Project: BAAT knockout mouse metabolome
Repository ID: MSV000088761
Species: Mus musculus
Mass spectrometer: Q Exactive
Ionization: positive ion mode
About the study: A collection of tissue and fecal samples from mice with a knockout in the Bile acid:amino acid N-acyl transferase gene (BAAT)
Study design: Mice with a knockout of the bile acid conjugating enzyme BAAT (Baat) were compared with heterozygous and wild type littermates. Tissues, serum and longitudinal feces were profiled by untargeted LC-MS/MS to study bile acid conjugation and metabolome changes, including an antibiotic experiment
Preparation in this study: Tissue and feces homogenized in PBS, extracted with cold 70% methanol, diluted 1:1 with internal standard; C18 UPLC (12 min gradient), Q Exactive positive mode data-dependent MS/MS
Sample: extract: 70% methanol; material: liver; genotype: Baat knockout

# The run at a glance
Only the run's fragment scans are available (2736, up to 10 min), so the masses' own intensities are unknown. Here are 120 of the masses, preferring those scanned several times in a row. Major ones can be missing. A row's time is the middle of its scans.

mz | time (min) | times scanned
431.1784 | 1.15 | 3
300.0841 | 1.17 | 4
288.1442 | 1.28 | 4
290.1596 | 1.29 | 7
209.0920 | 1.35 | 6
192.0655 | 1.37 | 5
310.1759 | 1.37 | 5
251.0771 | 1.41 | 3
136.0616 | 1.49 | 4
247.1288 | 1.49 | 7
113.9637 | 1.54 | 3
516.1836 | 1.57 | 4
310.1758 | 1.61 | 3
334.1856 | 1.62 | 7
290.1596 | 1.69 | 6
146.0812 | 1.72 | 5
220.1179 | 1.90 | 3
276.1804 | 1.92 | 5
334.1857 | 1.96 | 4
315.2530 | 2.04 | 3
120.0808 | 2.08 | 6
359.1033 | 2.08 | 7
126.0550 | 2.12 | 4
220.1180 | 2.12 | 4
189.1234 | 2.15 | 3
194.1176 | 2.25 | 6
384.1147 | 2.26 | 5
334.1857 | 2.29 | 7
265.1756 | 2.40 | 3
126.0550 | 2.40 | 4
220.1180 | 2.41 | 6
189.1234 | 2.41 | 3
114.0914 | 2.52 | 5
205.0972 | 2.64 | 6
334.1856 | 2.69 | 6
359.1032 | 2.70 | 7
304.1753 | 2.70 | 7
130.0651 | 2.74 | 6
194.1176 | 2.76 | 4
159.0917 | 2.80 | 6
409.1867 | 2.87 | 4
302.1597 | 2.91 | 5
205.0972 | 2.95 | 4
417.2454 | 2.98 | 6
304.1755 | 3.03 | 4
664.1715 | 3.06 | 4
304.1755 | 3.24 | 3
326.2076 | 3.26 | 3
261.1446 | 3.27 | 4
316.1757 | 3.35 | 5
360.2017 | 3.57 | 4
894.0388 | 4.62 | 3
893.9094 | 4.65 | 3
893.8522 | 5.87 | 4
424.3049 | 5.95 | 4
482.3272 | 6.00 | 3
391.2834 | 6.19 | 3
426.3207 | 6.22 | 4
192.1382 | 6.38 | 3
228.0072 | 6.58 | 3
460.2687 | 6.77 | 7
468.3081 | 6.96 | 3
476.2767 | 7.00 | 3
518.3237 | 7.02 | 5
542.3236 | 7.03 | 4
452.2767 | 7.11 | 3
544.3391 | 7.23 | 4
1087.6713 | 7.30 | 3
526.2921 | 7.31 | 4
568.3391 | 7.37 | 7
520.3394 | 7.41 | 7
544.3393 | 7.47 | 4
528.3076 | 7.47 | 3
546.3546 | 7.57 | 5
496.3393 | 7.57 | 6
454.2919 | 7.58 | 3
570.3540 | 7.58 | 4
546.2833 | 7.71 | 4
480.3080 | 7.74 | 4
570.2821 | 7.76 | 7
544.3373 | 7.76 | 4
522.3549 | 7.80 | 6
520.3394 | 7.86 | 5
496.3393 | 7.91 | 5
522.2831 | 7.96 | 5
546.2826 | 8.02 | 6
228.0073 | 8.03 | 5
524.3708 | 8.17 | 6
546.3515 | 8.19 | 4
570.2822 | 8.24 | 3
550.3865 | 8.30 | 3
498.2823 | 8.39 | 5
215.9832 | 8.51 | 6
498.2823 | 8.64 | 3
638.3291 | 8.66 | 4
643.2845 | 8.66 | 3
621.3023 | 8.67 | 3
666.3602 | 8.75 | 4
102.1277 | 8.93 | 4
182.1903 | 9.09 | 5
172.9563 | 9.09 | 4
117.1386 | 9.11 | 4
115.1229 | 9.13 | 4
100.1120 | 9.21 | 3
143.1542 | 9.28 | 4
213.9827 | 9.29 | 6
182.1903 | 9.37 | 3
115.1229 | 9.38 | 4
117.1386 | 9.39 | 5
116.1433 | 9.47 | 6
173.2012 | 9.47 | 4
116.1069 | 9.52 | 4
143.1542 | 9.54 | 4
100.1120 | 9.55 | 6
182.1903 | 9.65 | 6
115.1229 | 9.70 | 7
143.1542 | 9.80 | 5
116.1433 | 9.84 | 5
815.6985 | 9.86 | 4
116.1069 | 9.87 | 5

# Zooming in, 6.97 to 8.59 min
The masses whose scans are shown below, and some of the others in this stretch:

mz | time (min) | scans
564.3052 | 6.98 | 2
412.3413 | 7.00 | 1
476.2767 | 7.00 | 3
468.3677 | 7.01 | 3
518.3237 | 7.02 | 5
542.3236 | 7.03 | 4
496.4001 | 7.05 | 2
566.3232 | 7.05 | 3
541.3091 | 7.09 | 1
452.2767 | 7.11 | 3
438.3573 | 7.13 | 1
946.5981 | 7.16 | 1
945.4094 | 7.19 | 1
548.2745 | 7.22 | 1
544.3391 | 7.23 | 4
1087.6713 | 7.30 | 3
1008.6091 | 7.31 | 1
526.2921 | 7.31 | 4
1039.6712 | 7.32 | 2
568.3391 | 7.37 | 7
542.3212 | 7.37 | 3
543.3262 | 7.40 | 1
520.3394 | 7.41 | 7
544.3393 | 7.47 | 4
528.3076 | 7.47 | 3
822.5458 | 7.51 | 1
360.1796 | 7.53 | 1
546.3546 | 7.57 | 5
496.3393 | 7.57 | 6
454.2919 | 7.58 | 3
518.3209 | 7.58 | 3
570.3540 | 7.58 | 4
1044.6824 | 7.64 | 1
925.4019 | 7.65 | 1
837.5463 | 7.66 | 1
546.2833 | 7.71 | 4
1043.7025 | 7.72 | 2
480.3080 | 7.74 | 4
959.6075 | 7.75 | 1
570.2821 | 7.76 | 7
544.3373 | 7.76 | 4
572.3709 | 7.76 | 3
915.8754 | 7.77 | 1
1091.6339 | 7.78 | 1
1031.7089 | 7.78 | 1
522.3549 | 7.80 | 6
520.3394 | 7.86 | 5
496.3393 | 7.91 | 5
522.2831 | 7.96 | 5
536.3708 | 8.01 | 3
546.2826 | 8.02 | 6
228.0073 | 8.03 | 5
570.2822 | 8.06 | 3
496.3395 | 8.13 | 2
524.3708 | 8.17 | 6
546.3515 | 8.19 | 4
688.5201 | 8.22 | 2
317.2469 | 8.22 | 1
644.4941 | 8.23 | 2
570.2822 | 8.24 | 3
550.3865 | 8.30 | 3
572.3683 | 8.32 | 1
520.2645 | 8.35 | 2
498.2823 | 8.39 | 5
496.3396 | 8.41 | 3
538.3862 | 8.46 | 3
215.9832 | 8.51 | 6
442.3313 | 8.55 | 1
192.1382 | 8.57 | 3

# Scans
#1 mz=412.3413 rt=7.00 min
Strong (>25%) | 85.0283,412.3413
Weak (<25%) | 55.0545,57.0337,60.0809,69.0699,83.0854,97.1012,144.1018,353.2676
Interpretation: CAR 17:1, C24H45NO4, [M+H]+; acylcarnitine by its class-specific fragments.
Assigned peaks: m/z 412.3413 C24H46NO4+ (precursor); m/z 353.2676 C21H37O4+ loss of C3H9N; m/z 85.0283 C4H5O2+; m/z 69.0699 C5H9+; m/z 60.0809 C3H10N+

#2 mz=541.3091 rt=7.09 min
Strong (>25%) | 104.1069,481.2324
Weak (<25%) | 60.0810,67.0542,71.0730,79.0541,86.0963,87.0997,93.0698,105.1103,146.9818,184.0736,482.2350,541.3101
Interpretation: Tentatively the lipid LPC 18:3 (C26H48NO7P, [M+Na]+). The selected precursor is its M+1 isotope peak.

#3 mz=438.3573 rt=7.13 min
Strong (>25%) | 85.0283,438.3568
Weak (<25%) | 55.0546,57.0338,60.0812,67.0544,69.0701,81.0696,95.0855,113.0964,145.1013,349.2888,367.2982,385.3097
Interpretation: Composition C26H48NO4+; not identified further.
Assigned peaks: m/z 438.3568 C26H48NO4+ (precursor); m/z 385.3097 C26H41O2+ loss of 2 H2O + NH3; m/z 367.2982 C26H39O+; m/z 349.2888 C26H37+; m/z 145.1013 C11H13+; m/z 113.0964 C7H13O+; m/z 95.0855 C7H11+; m/z 85.0283 C4H5O2+; m/z 81.0696 C6H9+; m/z 69.0701 C5H9+; m/z 67.0544 C5H7+; m/z 57.0338 C3H5O+; m/z 55.0546 C4H7+

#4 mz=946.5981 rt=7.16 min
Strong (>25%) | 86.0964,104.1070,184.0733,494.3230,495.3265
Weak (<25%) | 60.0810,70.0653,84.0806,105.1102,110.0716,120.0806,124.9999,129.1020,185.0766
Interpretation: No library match. Formula: undetermined. Small ions: 104.1070 C5H14NO+, 86.0964 C5H12N+, 84.0806 C5H10N+, 70.0653 C4H8N+, 60.0810 C3H10N+.

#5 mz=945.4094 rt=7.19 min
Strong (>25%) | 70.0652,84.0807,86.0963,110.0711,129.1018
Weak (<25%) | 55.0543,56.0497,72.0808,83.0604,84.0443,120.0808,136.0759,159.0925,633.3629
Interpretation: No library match. Formula: undetermined. Small ions: 136.0759 C8H10NO+, 110.0711 C5H8N3+, 86.0963 C5H12N+, 84.0807 C5H10N+, 84.0443 C4H6NO+, 83.0604 C4H7N2+, 72.0808 C4H10N+, 70.0652 C4H8N+, 56.0497 C3H6N+, 55.0543 C4H7+.

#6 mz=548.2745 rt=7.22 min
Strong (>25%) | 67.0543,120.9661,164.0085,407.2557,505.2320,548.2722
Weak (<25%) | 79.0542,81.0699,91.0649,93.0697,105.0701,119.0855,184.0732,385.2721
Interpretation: Composition C27H44NNaO7P+; not identified further. Likely class: Glycerophospholipids.
Assigned peaks: m/z 548.2722 C27H44NNaO7P+ (precursor); m/z 505.2320 C25H39NaO7P+ loss of C2H5N; m/z 164.0085 C2H8NNaO4P+; m/z 119.0855 C9H11+; m/z 105.0701 C8H9+; m/z 93.0697 C7H9+; m/z 81.0699 C6H9+; m/z 79.0542 C6H7+; m/z 67.0543 C5H7+

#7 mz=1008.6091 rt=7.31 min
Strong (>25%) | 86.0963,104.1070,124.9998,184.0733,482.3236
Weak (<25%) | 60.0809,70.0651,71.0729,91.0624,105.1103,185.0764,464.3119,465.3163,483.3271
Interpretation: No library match. Formula: undetermined. Small ions: 104.1070 C5H14NO+, 86.0963 C5H12N+, 60.0809 C3H10N+.

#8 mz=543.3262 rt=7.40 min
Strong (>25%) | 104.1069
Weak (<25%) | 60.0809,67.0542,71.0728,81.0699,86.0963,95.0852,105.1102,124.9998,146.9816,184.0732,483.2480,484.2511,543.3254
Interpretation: Tentatively the lipid LPC 18:2 (C26H50NO7P, [M+Na]+). The selected precursor is its M+1 isotope peak.

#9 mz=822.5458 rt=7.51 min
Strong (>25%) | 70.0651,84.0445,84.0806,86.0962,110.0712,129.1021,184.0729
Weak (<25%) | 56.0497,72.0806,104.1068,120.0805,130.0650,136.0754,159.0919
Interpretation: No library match. Formula: undetermined. Small ions: 159.0919 C10H11N2+, 130.0650 C9H8N+, 110.0712 C5H8N3+, 104.1068 C5H14NO+, 86.0962 C5H12N+, 84.0806 C5H10N+, 84.0445 C4H6NO+, 72.0806 C4H10N+, 70.0651 C4H8N+, 56.0497 C3H6N+.

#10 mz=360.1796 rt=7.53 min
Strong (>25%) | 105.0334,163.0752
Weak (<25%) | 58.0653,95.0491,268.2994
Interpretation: Ion formula probably C20H26NO5+.
Assigned peaks: m/z 163.0752 C10H11O2+; m/z 105.0334 C7H5O+
Ranked candidates for C20H22O5 [M+NH4]+: Di(propylene glycol) dibenzoate, CC(COCC(C)OC(=O)c1ccccc1)OC(=O)c1ccccc1, p=29%; 2-(2-benzoyloxypropoxy)propyl benzoate, CC(COC(=O)c1ccccc1)OCC(C)OC(=O)c1ccccc1, p=19%; 2-(1-benzoyloxypropan-2-yloxy)propyl benzoate, CC(COC(=O)c1ccccc1)OC(C)COC(=O)c1ccccc1, p=6%; 3-(3-benzoyloxypropoxy)propyl benzoate, O=C(OCCCOCCCOC(=O)c1ccccc1)c1ccccc1, p=4%; other, p=42%

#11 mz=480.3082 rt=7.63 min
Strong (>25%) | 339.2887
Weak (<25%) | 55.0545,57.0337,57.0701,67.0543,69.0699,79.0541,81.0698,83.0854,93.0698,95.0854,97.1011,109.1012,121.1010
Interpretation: Fragments are those of a lysophosphatidylethanolamine. Mass fits LPE 18:1, C23H46NO7P, as [M+H]+. Double-bond position and branching are not determined.
Assigned peaks: m/z 339.2887 C21H39O3+; m/z 121.1010 C9H13+; m/z 109.1012 C8H13+; m/z 97.1011 C7H13+; m/z 95.0854 C7H11+; m/z 93.0698 C7H9+; m/z 83.0854 C6H11+; m/z 81.0698 C6H9+; m/z 79.0541 C6H7+; m/z 69.0699 C5H9+; m/z 67.0543 C5H7+; m/z 57.0701 C4H9+; m/z 57.0337 C3H5O+; m/z 55.0545 C4H7+

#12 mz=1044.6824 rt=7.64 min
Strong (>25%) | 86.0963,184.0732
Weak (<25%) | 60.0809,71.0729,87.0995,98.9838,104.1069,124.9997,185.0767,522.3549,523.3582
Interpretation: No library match. Formula: undetermined. Small ions: 104.1069 C5H14NO+, 86.0963 C5H12N+, 60.0809 C3H10N+.

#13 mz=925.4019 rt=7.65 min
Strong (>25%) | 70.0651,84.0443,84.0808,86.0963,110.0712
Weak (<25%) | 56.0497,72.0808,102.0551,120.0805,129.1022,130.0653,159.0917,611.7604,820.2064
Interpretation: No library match. Formula: undetermined. Small ions: 159.0917 C10H11N2+, 130.0653 C9H8N+, 110.0712 C5H8N3+, 102.0551 C4H8NO2+, 86.0963 C5H12N+, 84.0808 C5H10N+, 84.0443 C4H6NO+, 72.0808 C4H10N+, 70.0651 C4H8N+, 56.0497 C3H6N+.

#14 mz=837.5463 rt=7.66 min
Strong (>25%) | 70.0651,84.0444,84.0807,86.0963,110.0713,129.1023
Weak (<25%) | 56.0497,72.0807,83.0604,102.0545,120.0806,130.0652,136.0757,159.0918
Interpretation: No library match. Formula: undetermined. Small ions: 159.0918 C10H11N2+, 136.0757 C8H10NO+, 130.0652 C9H8N+, 110.0713 C5H8N3+, 102.0545 C4H8NO2+, 86.0963 C5H12N+, 84.0807 C5H10N+, 84.0444 C4H6NO+, 83.0604 C4H7N2+, 72.0807 C4H10N+, 70.0651 C4H8N+, 56.0497 C3H6N+.

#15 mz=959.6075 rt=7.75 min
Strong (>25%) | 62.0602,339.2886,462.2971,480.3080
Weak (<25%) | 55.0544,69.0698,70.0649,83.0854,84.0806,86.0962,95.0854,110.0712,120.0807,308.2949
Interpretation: Comes out with scan 11, and together they fit one molecule, C23H46NO7P, as [M+H]+ there and [2M+H]+ here. That would make the ion C46H93N2O14P2+.
Assigned peaks: m/z 480.3080 C23H47NO7P+; m/z 462.2971 C23H45NO6P+; m/z 339.2886 C21H39O3+; m/z 308.2949 C20H38NO+; m/z 95.0854 C7H11+; m/z 86.0962 C5H12N+; m/z 84.0806 C5H10N+; m/z 83.0854 C6H11+; m/z 70.0649 C4H8N+; m/z 69.0698 C5H9+; m/z 62.0602 C2H8NO+; m/z 55.0544 C4H7+

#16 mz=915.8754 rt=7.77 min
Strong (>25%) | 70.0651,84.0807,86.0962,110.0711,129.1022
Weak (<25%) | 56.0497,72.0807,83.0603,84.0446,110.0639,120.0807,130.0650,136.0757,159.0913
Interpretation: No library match. Formula: undetermined. Small ions: 159.0913 C10H11N2+, 136.0757 C8H10NO+, 130.0650 C9H8N+, 110.0711 C5H8N3+, 86.0962 C5H12N+, 84.0807 C5H10N+, 84.0446 C4H6NO+, 83.0603 C4H7N2+, 72.0807 C4H10N+, 70.0651 C4H8N+, 56.0497 C3H6N+.

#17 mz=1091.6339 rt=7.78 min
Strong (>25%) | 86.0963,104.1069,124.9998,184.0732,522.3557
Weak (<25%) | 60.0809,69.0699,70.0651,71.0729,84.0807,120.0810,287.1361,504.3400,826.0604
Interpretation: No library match. Formula: undetermined. Small ions: 104.1069 C5H14NO+, 86.0963 C5H12N+, 84.0807 C5H10N+, 70.0651 C4H8N+, 60.0809 C3H10N+.

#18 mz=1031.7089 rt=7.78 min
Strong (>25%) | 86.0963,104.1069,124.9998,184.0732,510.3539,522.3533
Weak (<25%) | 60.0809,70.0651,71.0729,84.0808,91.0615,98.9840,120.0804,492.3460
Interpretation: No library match. Formula: undetermined. Small ions: 104.1069 C5H14NO+, 86.0963 C5H12N+, 60.0809 C3H10N+.

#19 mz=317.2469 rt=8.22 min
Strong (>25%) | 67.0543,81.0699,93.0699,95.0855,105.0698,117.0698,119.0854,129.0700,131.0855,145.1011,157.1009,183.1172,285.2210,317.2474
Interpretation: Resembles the [M+H-H2O]+ spectrum of FA 20:4;O (m/z 303.2319); the precursor differs by +CH2. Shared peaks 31, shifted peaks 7. Ion formula C21H33O2+. Most simply one more CH2 (methylated form or homolog), position undetermined. The link is tentative.
Assigned peaks: m/z 317.2474 C21H33O2+ (precursor); m/z 285.2210 C20H29O+ loss of CH4O; m/z 157.1009 C12H13+; m/z 145.1011 C11H13+; m/z 131.0855 C10H11+; m/z 129.0700 C10H9+; m/z 119.0854 C9H11+; m/z 117.0698 C9H9+; m/z 105.0698 C8H9+; m/z 95.0855 C7H11+; m/z 93.0699 C7H9+; m/z 81.0699 C6H9+; m/z 67.0543 C5H7+

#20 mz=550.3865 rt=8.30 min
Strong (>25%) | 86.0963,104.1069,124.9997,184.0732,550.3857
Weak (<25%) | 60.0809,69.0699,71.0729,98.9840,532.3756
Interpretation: [M+H]+ of LPC 20:1, C28H56NO7P (rule-based lipid annotation). Double-bond position and branching are not determined.
Assigned peaks: m/z 550.3857 C28H57NO7P+ (precursor); m/z 532.3756 C28H55NO6P+ loss of H2O; m/z 184.0732 C5H15NO4P+; m/z 124.9997 C2H6O4P+; m/z 104.1069 C5H14NO+; m/z 86.0963 C5H12N+; m/z 60.0809 C3H10N+

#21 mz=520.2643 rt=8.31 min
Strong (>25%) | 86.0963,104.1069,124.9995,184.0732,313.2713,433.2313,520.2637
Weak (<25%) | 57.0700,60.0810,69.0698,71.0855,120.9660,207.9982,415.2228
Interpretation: Composition C22H44NNaO9P+; not identified further. Likely class: Glycerophospholipids.
Assigned peaks: m/z 520.2637 C22H44NNaO9P+ (precursor); m/z 433.2313 C19H39NaO7P+ loss of C3H5NO2; m/z 207.9982 C3H8NNaO6P+; m/z 104.1069 C5H14NO+; m/z 86.0963 C5H12N+; m/z 71.0855 C5H11+; m/z 69.0698 C5H9+; m/z 60.0810 C3H10N+; m/z 57.0700 C4H9+

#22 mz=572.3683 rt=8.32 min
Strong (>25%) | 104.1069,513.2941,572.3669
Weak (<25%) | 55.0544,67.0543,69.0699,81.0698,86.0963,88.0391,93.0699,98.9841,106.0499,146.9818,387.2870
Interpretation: Comes out with scan 20, and together they fit one molecule, C28H56NO7P, as [M+H]+ there and [M+Na]+ here. So this ion is probably C28H56NNaO7P+.
Assigned peaks: m/z 572.3669 C28H56NNaO7P+ (precursor); m/z 513.2941 C25H47NaO7P+ loss of C3H9N; m/z 146.9818 C2H5NaO4P+; m/z 104.1069 C5H14NO+; m/z 93.0699 C7H9+; m/z 86.0963 C5H12N+; m/z 81.0698 C6H9+; m/z 69.0699 C5H9+; m/z 67.0543 C5H7+

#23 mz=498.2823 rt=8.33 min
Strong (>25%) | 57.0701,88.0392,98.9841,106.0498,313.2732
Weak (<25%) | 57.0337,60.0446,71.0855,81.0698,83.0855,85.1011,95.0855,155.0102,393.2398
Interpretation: Tentatively the lipid LPS 16:0 (C22H44NO9P, [M+H]+).
Assigned peaks: m/z 393.2398 C19H38O6P+; m/z 313.2732 C19H37O3+; m/z 155.0102 C3H8O5P+; m/z 106.0498 C3H8NO3+; m/z 98.9841 H4O4P+; m/z 95.0855 C7H11+; m/z 88.0392 C3H6NO2+; m/z 85.1011 C6H13+; m/z 83.0855 C6H11+; m/z 81.0698 C6H9+; m/z 71.0855 C5H11+; m/z 60.0446 C2H6NO+; m/z 57.0701 C4H9+; m/z 57.0337 C3H5O+

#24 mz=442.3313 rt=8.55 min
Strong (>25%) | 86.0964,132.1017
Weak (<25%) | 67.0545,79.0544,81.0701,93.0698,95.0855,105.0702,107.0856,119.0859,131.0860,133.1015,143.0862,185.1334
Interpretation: Likely formula C28H43NO3 ([M+H]+, ion C28H44NO3+). Likely class: Carboxylic acids and derivatives.
Assigned peaks: m/z 143.0862 C11H11+; m/z 133.1015 C10H13+; m/z 132.1017 C6H14NO2+; m/z 131.0860 C10H11+; m/z 119.0859 C9H11+; m/z 107.0856 C8H11+; m/z 105.0702 C8H9+; m/z 95.0855 C7H11+; m/z 93.0698 C7H9+; m/z 86.0964 C5H12N+; m/z 81.0701 C6H9+; m/z 79.0544 C6H7+; m/z 67.0545 C5H7+

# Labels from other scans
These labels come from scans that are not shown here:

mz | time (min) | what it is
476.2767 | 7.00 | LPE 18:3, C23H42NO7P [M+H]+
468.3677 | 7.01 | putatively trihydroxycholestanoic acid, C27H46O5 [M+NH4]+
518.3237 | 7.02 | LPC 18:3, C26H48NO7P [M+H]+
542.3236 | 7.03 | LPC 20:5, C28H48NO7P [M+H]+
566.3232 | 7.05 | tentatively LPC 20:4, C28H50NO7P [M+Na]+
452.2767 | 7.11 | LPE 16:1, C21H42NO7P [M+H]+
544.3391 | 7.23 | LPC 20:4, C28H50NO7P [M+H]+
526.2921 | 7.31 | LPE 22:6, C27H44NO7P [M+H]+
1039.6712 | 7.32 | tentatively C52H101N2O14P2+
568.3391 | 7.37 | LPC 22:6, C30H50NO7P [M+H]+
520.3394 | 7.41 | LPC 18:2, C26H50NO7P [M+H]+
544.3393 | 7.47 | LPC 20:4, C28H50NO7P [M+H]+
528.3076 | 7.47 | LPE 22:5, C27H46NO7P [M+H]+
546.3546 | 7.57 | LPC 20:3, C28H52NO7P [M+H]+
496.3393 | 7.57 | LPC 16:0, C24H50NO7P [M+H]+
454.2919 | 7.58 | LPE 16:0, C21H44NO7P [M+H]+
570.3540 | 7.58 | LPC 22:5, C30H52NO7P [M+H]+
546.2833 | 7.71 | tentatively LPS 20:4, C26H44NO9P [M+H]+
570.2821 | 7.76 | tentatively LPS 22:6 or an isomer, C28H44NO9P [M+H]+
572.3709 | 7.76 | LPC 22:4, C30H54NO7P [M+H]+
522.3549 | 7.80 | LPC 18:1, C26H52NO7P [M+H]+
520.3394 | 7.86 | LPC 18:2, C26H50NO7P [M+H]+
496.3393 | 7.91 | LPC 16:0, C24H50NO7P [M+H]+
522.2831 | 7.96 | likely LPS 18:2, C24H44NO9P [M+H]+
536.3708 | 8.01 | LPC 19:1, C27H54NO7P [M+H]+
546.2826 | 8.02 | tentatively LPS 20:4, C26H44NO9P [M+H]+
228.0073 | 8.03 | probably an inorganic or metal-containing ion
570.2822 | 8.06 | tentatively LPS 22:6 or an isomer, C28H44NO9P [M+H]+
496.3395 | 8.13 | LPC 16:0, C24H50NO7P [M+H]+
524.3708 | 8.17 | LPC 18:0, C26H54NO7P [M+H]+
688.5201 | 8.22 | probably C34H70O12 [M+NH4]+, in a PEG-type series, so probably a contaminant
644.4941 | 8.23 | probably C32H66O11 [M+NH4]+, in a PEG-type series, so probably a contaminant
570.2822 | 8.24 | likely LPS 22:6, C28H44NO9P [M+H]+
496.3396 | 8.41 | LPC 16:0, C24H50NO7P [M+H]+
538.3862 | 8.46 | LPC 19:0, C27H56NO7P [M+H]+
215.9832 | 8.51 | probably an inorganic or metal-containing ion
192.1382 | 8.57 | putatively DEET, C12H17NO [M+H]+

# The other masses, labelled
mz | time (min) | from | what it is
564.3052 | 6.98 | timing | probably [M+Na]+ of the molecule that gives 542.3236 (LPC 20:5)
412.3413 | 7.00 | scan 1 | CAR 17:1, C24H45NO4 [M+H]+
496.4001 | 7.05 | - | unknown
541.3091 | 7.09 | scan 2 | perhaps an isotope peak of C26H48NNaO7P+
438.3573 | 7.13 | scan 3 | C26H48NO4+
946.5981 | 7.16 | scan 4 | unknown
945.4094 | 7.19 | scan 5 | unknown
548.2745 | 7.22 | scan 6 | C27H44NNaO7P+
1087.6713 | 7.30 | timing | probably [2M+H]+ of the molecule that gives 544.3391 (LPC 20:4)
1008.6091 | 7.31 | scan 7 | unknown
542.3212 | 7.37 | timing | probably [M+Na]+ of the molecule that gives 520.3394 (LPC 18:2)
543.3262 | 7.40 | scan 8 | perhaps an isotope peak of C26H50NNaO7P+
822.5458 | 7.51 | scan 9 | unknown
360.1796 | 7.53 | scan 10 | tentatively C20H26NO5+
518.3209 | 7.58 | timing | probably [M+Na]+ of the molecule that gives 496.3393 (LPC 16:0)
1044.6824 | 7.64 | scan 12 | unknown
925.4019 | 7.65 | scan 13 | unknown
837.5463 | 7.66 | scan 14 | unknown
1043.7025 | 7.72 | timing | probably [2M+H]+ of the molecule that gives 522.3549 (LPC 18:1)
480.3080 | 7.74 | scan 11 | LPE 18:1, C23H46NO7P [M+H]+
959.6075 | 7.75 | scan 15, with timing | probably [2M+H]+ of the molecule that gives 480.3080 (LPE 18:1)
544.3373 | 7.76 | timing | probably [M+Na]+ of the molecule that gives 522.3549 (LPC 18:1)
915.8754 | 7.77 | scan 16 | unknown
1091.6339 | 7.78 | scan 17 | unknown
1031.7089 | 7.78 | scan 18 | unknown
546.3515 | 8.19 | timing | probably [M+Na]+ of the molecule that gives 524.3708 (LPC 18:0)
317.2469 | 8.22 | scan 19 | C21H33O2+
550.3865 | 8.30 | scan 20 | LPC 20:1, C28H56NO7P [M+H]+
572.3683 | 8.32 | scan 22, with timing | probably [M+Na]+ of the molecule that gives 550.3865 (LPC 20:1)
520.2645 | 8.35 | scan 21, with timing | probably [M+Na]+ of the molecule that gives 498.2823 (tentatively LPS 16:0)
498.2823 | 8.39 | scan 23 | tentatively LPS 16:0, C22H44NO9P [M+H]+
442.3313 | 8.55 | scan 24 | probably C28H43NO3 [M+H]+

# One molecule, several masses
- At 7.03 min, 2 masses probably come from one molecule, LPC 20:5 (C28H48NO7P): 542.3236 [M+H]+ and 564.3052 [M+Na]+.
- At 7.23 min, 2 masses probably come from one molecule, LPC 20:4 (C28H50NO7P): 544.3391 [M+H]+ and 1087.6713 [2M+H]+.
- At 7.41 min, 2 masses probably come from one molecule, LPC 18:2 (C26H50NO7P): 520.3394 [M+H]+ and 542.3212 [M+Na]+.
- At 7.57 min, 2 masses probably come from one molecule, LPC 16:0 (C24H50NO7P): 496.3393 [M+H]+ and 518.3209 [M+Na]+.
- At 7.74 min, 2 masses probably come from one molecule, LPE 18:1 (C23H46NO7P): 480.3080 [M+H]+ and 959.6075 [2M+H]+.
- At 7.80 min, 3 masses probably come from one molecule, LPC 18:1 (C26H52NO7P): 522.3549 [M+H]+, 544.3373 [M+Na]+ and 1043.7025 [2M+H]+.
- At 8.17 min, 2 masses probably come from one molecule, LPC 18:0 (C26H54NO7P): 524.3708 [M+H]+ and 546.3515 [M+Na]+.
- At 8.30 min, 2 masses probably come from one molecule, LPC 20:1 (C28H56NO7P): 550.3865 [M+H]+ and 572.3683 [M+Na]+.
- At 8.39 min, 2 masses probably come from one molecule, tentatively LPS 16:0 (C22H44NO9P): 498.2823 [M+H]+ and 520.2645 [M+Na]+.